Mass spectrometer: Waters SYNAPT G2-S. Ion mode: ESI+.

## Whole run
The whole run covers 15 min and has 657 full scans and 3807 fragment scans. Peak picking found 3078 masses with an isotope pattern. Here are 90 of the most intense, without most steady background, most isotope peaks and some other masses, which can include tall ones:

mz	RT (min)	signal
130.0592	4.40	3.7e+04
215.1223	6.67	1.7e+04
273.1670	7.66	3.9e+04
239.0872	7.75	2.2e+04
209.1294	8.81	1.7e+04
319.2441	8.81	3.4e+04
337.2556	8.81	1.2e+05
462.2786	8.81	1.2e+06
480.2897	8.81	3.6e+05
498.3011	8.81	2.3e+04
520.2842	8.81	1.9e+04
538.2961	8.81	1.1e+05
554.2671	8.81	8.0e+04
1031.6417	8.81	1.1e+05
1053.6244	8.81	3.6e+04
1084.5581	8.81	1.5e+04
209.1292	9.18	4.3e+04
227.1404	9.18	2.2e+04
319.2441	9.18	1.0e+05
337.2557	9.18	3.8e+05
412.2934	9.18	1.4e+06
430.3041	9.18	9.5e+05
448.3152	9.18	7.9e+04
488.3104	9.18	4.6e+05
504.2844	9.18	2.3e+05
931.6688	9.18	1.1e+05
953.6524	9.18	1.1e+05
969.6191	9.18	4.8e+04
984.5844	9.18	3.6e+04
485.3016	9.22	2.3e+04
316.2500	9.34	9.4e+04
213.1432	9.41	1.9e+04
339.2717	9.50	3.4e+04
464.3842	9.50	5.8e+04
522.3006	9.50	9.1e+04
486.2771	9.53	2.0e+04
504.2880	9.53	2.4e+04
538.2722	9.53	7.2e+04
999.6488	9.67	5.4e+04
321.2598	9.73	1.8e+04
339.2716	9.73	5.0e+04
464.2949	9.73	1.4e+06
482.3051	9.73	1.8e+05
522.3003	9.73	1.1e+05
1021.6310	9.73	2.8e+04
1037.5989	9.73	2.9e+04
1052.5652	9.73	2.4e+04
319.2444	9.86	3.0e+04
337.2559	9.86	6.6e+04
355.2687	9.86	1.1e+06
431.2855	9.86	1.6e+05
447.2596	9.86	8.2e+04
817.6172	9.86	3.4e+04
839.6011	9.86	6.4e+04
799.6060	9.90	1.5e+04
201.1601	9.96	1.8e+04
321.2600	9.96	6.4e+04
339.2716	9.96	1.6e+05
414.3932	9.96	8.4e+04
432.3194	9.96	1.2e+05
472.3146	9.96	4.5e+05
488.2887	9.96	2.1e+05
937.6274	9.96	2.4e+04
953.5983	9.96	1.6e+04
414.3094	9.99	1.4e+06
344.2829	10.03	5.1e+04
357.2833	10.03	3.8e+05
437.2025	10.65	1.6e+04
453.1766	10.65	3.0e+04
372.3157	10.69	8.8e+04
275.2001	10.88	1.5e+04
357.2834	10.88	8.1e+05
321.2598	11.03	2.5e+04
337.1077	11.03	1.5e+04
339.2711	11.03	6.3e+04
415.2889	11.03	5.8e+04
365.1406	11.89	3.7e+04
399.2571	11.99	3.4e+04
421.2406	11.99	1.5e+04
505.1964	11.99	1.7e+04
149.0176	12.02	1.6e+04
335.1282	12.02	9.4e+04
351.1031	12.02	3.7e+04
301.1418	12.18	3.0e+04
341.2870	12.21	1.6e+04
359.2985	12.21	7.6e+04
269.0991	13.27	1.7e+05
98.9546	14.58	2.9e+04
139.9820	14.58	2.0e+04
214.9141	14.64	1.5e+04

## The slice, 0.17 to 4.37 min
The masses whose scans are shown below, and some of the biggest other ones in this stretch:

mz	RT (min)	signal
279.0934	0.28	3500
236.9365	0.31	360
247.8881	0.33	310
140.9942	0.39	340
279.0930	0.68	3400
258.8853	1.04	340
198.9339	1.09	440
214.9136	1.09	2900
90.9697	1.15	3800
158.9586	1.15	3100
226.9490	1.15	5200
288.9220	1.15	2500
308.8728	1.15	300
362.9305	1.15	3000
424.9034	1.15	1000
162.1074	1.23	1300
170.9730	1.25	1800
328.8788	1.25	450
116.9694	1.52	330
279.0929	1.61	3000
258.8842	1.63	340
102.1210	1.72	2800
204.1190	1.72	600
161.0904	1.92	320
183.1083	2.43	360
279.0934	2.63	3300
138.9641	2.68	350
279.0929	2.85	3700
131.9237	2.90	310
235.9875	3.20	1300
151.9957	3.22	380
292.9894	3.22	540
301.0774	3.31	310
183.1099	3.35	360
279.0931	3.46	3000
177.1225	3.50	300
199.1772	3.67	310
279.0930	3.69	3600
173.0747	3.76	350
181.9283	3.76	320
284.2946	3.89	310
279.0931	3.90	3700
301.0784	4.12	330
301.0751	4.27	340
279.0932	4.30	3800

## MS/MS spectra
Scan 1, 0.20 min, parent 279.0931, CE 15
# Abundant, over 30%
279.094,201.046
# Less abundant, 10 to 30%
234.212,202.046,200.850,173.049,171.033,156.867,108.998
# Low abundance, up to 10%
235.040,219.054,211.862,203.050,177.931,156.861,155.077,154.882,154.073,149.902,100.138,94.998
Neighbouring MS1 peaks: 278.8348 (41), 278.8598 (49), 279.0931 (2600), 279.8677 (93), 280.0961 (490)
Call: Best structure, with high confidence: Triphenylphosphine oxide, O=P(c1ccccc1)(c1ccccc1)c1ccccc1 (C18H15OP, [M+H]+). (p = 0.99). Class: Benzene and substituted derivatives.
Peak assignments:
- 201.046: C12H10OP+ (*P(=O)(c1ccccc1)c1ccccc1)
- 279.094: precursor
Possible structures for C18H15OP [M+H]+ (probability):
- Triphenylphosphine oxide, O=P(c1ccccc1)(c1ccccc1)c1ccccc1: 0.99
- none of these: 0.01

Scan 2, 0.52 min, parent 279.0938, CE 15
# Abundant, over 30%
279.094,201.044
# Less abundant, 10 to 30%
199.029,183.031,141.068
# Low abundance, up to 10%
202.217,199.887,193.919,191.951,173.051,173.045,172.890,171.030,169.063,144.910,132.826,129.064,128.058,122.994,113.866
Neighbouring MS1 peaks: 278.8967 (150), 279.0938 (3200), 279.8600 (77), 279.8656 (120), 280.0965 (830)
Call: Best structure, with high confidence: Triphenylphosphine oxide, O=P(c1ccccc1)(c1ccccc1)c1ccccc1 (C18H15OP, [M+H]+). (p = 1.00). Class: Benzene and substituted derivatives.
Peak assignments:
- 199.029: C12H8OP+ (C6H8 lost)
- 201.044: C12H10OP+ (*P(=O)(c1ccccc1)c1ccccc1)
- 279.094: precursor
Possible structures for C18H15OP [M+H]+ (probability):
- Triphenylphosphine oxide, O=P(c1ccccc1)(c1ccccc1)c1ccccc1: 1.00
- none of these: 0.00

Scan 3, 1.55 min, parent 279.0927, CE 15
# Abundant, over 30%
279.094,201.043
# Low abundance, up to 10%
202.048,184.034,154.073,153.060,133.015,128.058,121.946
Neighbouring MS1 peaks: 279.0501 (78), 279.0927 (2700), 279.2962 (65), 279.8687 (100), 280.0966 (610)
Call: Best structure, with high confidence: Triphenylphosphine oxide, O=P(c1ccccc1)(c1ccccc1)c1ccccc1 (C18H15OP, [M+H]+). (p = 1.00). Class: Benzene and substituted derivatives.
Peak assignments:
- 201.043: C12H10OP+ (*P(=O)(c1ccccc1)c1ccccc1)
- 279.094: precursor
Possible structures for C18H15OP [M+H]+ (probability):
- Triphenylphosphine oxide, O=P(c1ccccc1)(c1ccccc1)c1ccccc1: 1.00
- none of these: 0.00

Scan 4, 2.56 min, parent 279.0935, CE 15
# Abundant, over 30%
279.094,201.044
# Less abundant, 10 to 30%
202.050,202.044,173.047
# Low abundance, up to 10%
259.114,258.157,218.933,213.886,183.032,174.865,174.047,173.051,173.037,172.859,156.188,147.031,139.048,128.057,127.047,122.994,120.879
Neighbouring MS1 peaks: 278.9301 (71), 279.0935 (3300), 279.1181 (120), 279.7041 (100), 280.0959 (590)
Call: Best structure, with high confidence: Triphenylphosphine oxide, O=P(c1ccccc1)(c1ccccc1)c1ccccc1 (C18H15OP, [M+H]+). (p = 1.00). Class: Benzene and substituted derivatives.
Peak assignments:
- 201.044: C12H10OP+ (*P(=O)(c1ccccc1)c1ccccc1)
- 279.094: precursor
Possible structures for C18H15OP [M+H]+ (probability):
- Triphenylphosphine oxide, O=P(c1ccccc1)(c1ccccc1)c1ccccc1: 1.00
- none of these: 0.00

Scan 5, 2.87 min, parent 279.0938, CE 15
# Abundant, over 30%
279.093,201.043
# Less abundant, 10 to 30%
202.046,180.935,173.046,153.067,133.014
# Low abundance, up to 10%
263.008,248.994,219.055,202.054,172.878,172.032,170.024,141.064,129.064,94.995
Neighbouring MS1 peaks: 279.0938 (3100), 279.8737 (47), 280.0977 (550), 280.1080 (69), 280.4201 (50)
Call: Best structure, with high confidence: Triphenylphosphine oxide, O=P(c1ccccc1)(c1ccccc1)c1ccccc1 (C18H15OP, [M+H]+). (p = 1.00).
Peak assignments:
- 201.043: C12H10OP+ (*P(=O)(c1ccccc1)c1ccccc1)
- 279.093: precursor
Possible structures for C18H15OP [M+H]+ (probability):
- Triphenylphosphine oxide, O=P(c1ccccc1)(c1ccccc1)c1ccccc1: 1.00
- none of these: 0.00

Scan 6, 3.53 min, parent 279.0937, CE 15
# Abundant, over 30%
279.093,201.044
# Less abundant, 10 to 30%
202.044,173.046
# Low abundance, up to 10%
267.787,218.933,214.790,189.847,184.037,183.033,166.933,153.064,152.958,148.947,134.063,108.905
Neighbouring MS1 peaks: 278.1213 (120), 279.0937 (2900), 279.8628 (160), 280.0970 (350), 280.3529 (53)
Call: Best structure, with high confidence: Triphenylphosphine oxide, O=P(c1ccccc1)(c1ccccc1)c1ccccc1 (C18H15OP, [M+H]+). (p = 0.94). Class: Benzene and substituted derivatives.
Peak assignments:
- 201.044: C12H10OP+ (*P(=O)(c1ccccc1)c1ccccc1)
- 279.093: precursor
Possible structures for C18H15OP [M+H]+ (probability):
- Triphenylphosphine oxide, O=P(c1ccccc1)(c1ccccc1)c1ccccc1: 0.94
- none of these: 0.06

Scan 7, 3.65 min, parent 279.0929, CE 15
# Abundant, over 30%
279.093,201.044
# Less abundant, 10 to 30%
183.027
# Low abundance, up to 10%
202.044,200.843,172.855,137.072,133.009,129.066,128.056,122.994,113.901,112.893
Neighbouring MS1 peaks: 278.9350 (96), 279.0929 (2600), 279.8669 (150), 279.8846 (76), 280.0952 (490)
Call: Best structure, with high confidence: Triphenylphosphine oxide, O=P(c1ccccc1)(c1ccccc1)c1ccccc1 (C18H15OP, [M+H]+). (p = 1.00).
Peak assignments:
- 201.044: C12H10OP+ (*P(=O)(c1ccccc1)c1ccccc1)
- 279.093: precursor
Possible structures for C18H15OP [M+H]+ (probability):
- Triphenylphosphine oxide, O=P(c1ccccc1)(c1ccccc1)c1ccccc1: 1.00
- none of these: 0.00

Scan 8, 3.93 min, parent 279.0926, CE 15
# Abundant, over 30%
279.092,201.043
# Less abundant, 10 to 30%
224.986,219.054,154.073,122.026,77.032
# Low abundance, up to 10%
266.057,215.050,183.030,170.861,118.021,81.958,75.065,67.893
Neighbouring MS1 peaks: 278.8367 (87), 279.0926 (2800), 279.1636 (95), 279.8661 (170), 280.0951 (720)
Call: Best structure, with high confidence: Triphenylphosphine oxide, O=P(c1ccccc1)(c1ccccc1)c1ccccc1 (C18H15OP, [M+H]+). (p = 1.00).
Peak assignments:
- 201.043: C12H10OP+ (*P(=O)(c1ccccc1)c1ccccc1)
- 279.092: precursor
Possible structures for C18H15OP [M+H]+ (probability):
- Triphenylphosphine oxide, O=P(c1ccccc1)(c1ccccc1)c1ccccc1: 1.00
- none of these: 0.00

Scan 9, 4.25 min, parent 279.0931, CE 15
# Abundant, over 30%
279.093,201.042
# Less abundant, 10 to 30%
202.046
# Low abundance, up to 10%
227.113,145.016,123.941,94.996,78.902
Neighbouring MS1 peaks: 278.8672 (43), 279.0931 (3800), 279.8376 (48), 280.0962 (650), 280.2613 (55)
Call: The ion is C18H16OP+. This scan alone may not settle the call. Some main peaks are unassigned, so the spectrum may be mixed.

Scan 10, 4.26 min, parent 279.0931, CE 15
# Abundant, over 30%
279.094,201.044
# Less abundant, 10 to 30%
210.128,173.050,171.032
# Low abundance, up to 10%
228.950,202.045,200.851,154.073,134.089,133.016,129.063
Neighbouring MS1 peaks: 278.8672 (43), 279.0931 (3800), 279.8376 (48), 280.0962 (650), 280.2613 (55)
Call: [M+H]+ of C18H15OP; best candidate, uncertain: Triphenylphosphine oxide, O=P(c1ccccc1)(c1ccccc1)c1ccccc1. This scan alone may not settle the call. (p = 0.58).
Peak assignments:
- 201.044: C12H10OP+ (C6H6 lost)
- 279.094: precursor
Possible structures for C18H15OP [M+H]+ (probability):
- Triphenylphosphine oxide, O=P(c1ccccc1)(c1ccccc1)c1ccccc1: 0.58
- none of these: 0.42

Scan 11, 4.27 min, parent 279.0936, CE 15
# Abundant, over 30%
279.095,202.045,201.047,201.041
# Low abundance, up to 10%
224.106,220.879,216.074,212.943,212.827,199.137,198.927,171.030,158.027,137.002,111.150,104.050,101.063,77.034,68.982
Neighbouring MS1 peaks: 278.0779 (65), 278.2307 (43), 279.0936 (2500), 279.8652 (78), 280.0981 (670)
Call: The ion is C18H16OP+. Some main peaks are unassigned, so the spectrum may be mixed.

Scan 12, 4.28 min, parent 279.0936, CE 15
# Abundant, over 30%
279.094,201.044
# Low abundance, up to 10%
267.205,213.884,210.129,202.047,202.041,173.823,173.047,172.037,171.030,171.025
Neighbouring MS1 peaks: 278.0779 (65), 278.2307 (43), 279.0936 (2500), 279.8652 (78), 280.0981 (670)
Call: Likely Triphenylphosphine oxide, O=P(c1ccccc1)(c1ccccc1)c1ccccc1 (C18H15OP, [M+H]+). (p = 0.71). Class: Benzene and substituted derivatives.
Peak assignments:
- 201.044: C12H10OP+ (*P(=O)(c1ccccc1)c1ccccc1)
- 279.094: precursor
Possible structures for C18H15OP [M+H]+ (probability):
- Triphenylphosphine oxide, O=P(c1ccccc1)(c1ccccc1)c1ccccc1: 0.71
- none of these: 0.29

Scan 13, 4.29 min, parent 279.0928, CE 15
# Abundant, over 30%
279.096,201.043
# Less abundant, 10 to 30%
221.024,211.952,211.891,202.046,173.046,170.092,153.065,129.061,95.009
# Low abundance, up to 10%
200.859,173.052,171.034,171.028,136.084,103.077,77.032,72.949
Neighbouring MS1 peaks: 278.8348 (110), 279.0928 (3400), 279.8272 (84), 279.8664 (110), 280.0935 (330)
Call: [M+H]+ of C18H15OP; best candidate, uncertain: Triphenylphosphine oxide, O=P(c1ccccc1)(c1ccccc1)c1ccccc1.

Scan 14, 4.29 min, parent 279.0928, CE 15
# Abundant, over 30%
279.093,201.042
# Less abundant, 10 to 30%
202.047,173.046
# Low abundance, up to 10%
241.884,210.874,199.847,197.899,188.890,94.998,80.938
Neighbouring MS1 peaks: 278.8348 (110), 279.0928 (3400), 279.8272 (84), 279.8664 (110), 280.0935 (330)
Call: Likely Triphenylphosphine oxide, O=P(c1ccccc1)(c1ccccc1)c1ccccc1 (C18H15OP, [M+H]+). Some main peaks are unassigned, so the spectrum may be mixed.

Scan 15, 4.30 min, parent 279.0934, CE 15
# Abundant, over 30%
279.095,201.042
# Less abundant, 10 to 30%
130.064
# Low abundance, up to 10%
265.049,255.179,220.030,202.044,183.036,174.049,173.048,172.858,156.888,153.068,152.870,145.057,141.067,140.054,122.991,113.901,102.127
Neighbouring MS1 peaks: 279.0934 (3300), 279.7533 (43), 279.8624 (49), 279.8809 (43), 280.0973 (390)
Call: [M+H]+ of C18H15OP; best candidate, uncertain: Triphenylphosphine oxide, O=P(c1ccccc1)(c1ccccc1)c1ccccc1. Some main peaks are unassigned, so the spectrum may be mixed.

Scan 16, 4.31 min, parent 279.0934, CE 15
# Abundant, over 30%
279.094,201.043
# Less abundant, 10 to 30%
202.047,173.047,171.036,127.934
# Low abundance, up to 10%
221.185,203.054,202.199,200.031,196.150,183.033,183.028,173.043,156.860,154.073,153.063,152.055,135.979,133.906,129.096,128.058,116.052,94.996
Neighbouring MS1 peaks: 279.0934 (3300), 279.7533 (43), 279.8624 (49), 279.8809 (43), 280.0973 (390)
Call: The ion is C18H16OP+. This scan alone may not settle the call. Some main peaks are unassigned, so the spectrum may be mixed.

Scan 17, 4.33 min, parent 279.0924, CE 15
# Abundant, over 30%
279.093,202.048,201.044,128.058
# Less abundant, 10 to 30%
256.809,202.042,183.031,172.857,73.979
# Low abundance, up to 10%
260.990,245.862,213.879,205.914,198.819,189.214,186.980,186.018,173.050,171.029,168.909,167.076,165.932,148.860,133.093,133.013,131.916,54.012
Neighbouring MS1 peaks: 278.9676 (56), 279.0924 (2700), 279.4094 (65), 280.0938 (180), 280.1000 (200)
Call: [M+H]+ of C18H15OP; best candidate, uncertain: Triphenylphosphine oxide, O=P(c1ccccc1)(c1ccccc1)c1ccccc1.

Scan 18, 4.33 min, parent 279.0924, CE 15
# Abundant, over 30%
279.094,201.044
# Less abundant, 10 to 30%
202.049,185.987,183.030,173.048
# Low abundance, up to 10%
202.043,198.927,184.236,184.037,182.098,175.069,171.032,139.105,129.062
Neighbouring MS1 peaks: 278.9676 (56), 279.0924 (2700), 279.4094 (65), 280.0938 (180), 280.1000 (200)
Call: Ion C18H16OP+, likely [M+H]+ of C18H15OP; structure open. (p = 0.93). Class: Benzene and substituted derivatives. This scan alone may not settle the call.
Peak assignments:
- 201.044: C12H10OP+ (C6H6 lost)
- 279.094: precursor
Possible structures for C18H15OP [M+H]+ (probability):
- Triphenylphosphine oxide, O=P(c1ccccc1)(c1ccccc1)c1ccccc1: 0.10
- none of these: 0.90

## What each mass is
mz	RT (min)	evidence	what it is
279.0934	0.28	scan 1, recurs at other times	Triphenylphosphine oxide, C18H15OP [M+H]+, usually a lab contaminant (perhaps background, or a peak's tail)
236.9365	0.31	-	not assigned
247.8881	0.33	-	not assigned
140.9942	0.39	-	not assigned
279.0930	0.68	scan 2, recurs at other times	Triphenylphosphine oxide, C18H15OP [M+H]+, usually a lab contaminant (perhaps background, or a peak's tail)
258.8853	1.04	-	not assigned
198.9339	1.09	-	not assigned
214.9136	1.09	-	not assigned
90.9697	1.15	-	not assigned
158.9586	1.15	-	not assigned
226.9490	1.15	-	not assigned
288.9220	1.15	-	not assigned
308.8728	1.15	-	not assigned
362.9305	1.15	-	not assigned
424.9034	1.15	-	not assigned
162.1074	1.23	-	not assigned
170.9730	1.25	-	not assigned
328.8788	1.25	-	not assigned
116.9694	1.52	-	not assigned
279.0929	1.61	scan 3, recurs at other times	Triphenylphosphine oxide, C18H15OP [M+H]+, usually a lab contaminant (perhaps background, or a peak's tail)
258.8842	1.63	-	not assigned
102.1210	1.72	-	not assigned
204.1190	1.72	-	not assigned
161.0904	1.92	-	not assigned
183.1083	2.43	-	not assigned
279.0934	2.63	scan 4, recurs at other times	Triphenylphosphine oxide, C18H15OP [M+H]+, usually a lab contaminant (perhaps background, or a peak's tail)
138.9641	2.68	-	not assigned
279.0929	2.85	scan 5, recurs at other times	Triphenylphosphine oxide, C18H15OP [M+H]+, usually a lab contaminant (perhaps background, or a peak's tail)
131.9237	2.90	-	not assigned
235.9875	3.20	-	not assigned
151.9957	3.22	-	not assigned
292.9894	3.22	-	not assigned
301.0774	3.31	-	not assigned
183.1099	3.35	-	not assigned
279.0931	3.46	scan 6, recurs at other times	Triphenylphosphine oxide, C18H15OP [M+H]+, usually a lab contaminant (perhaps background, or a peak's tail)
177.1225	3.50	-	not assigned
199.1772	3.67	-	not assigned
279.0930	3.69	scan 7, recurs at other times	Triphenylphosphine oxide, C18H15OP [M+H]+, usually a lab contaminant (perhaps background, or a peak's tail)
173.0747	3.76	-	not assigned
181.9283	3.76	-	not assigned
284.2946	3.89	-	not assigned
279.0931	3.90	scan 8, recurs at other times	Triphenylphosphine oxide, C18H15OP [M+H]+, usually a lab contaminant (perhaps background, or a peak's tail)
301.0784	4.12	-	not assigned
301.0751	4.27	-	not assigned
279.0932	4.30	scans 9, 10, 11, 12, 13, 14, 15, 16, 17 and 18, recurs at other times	likely Triphenylphosphine oxide, C18H15OP [M+H]+, usually a lab contaminant (perhaps background, or a peak's tail)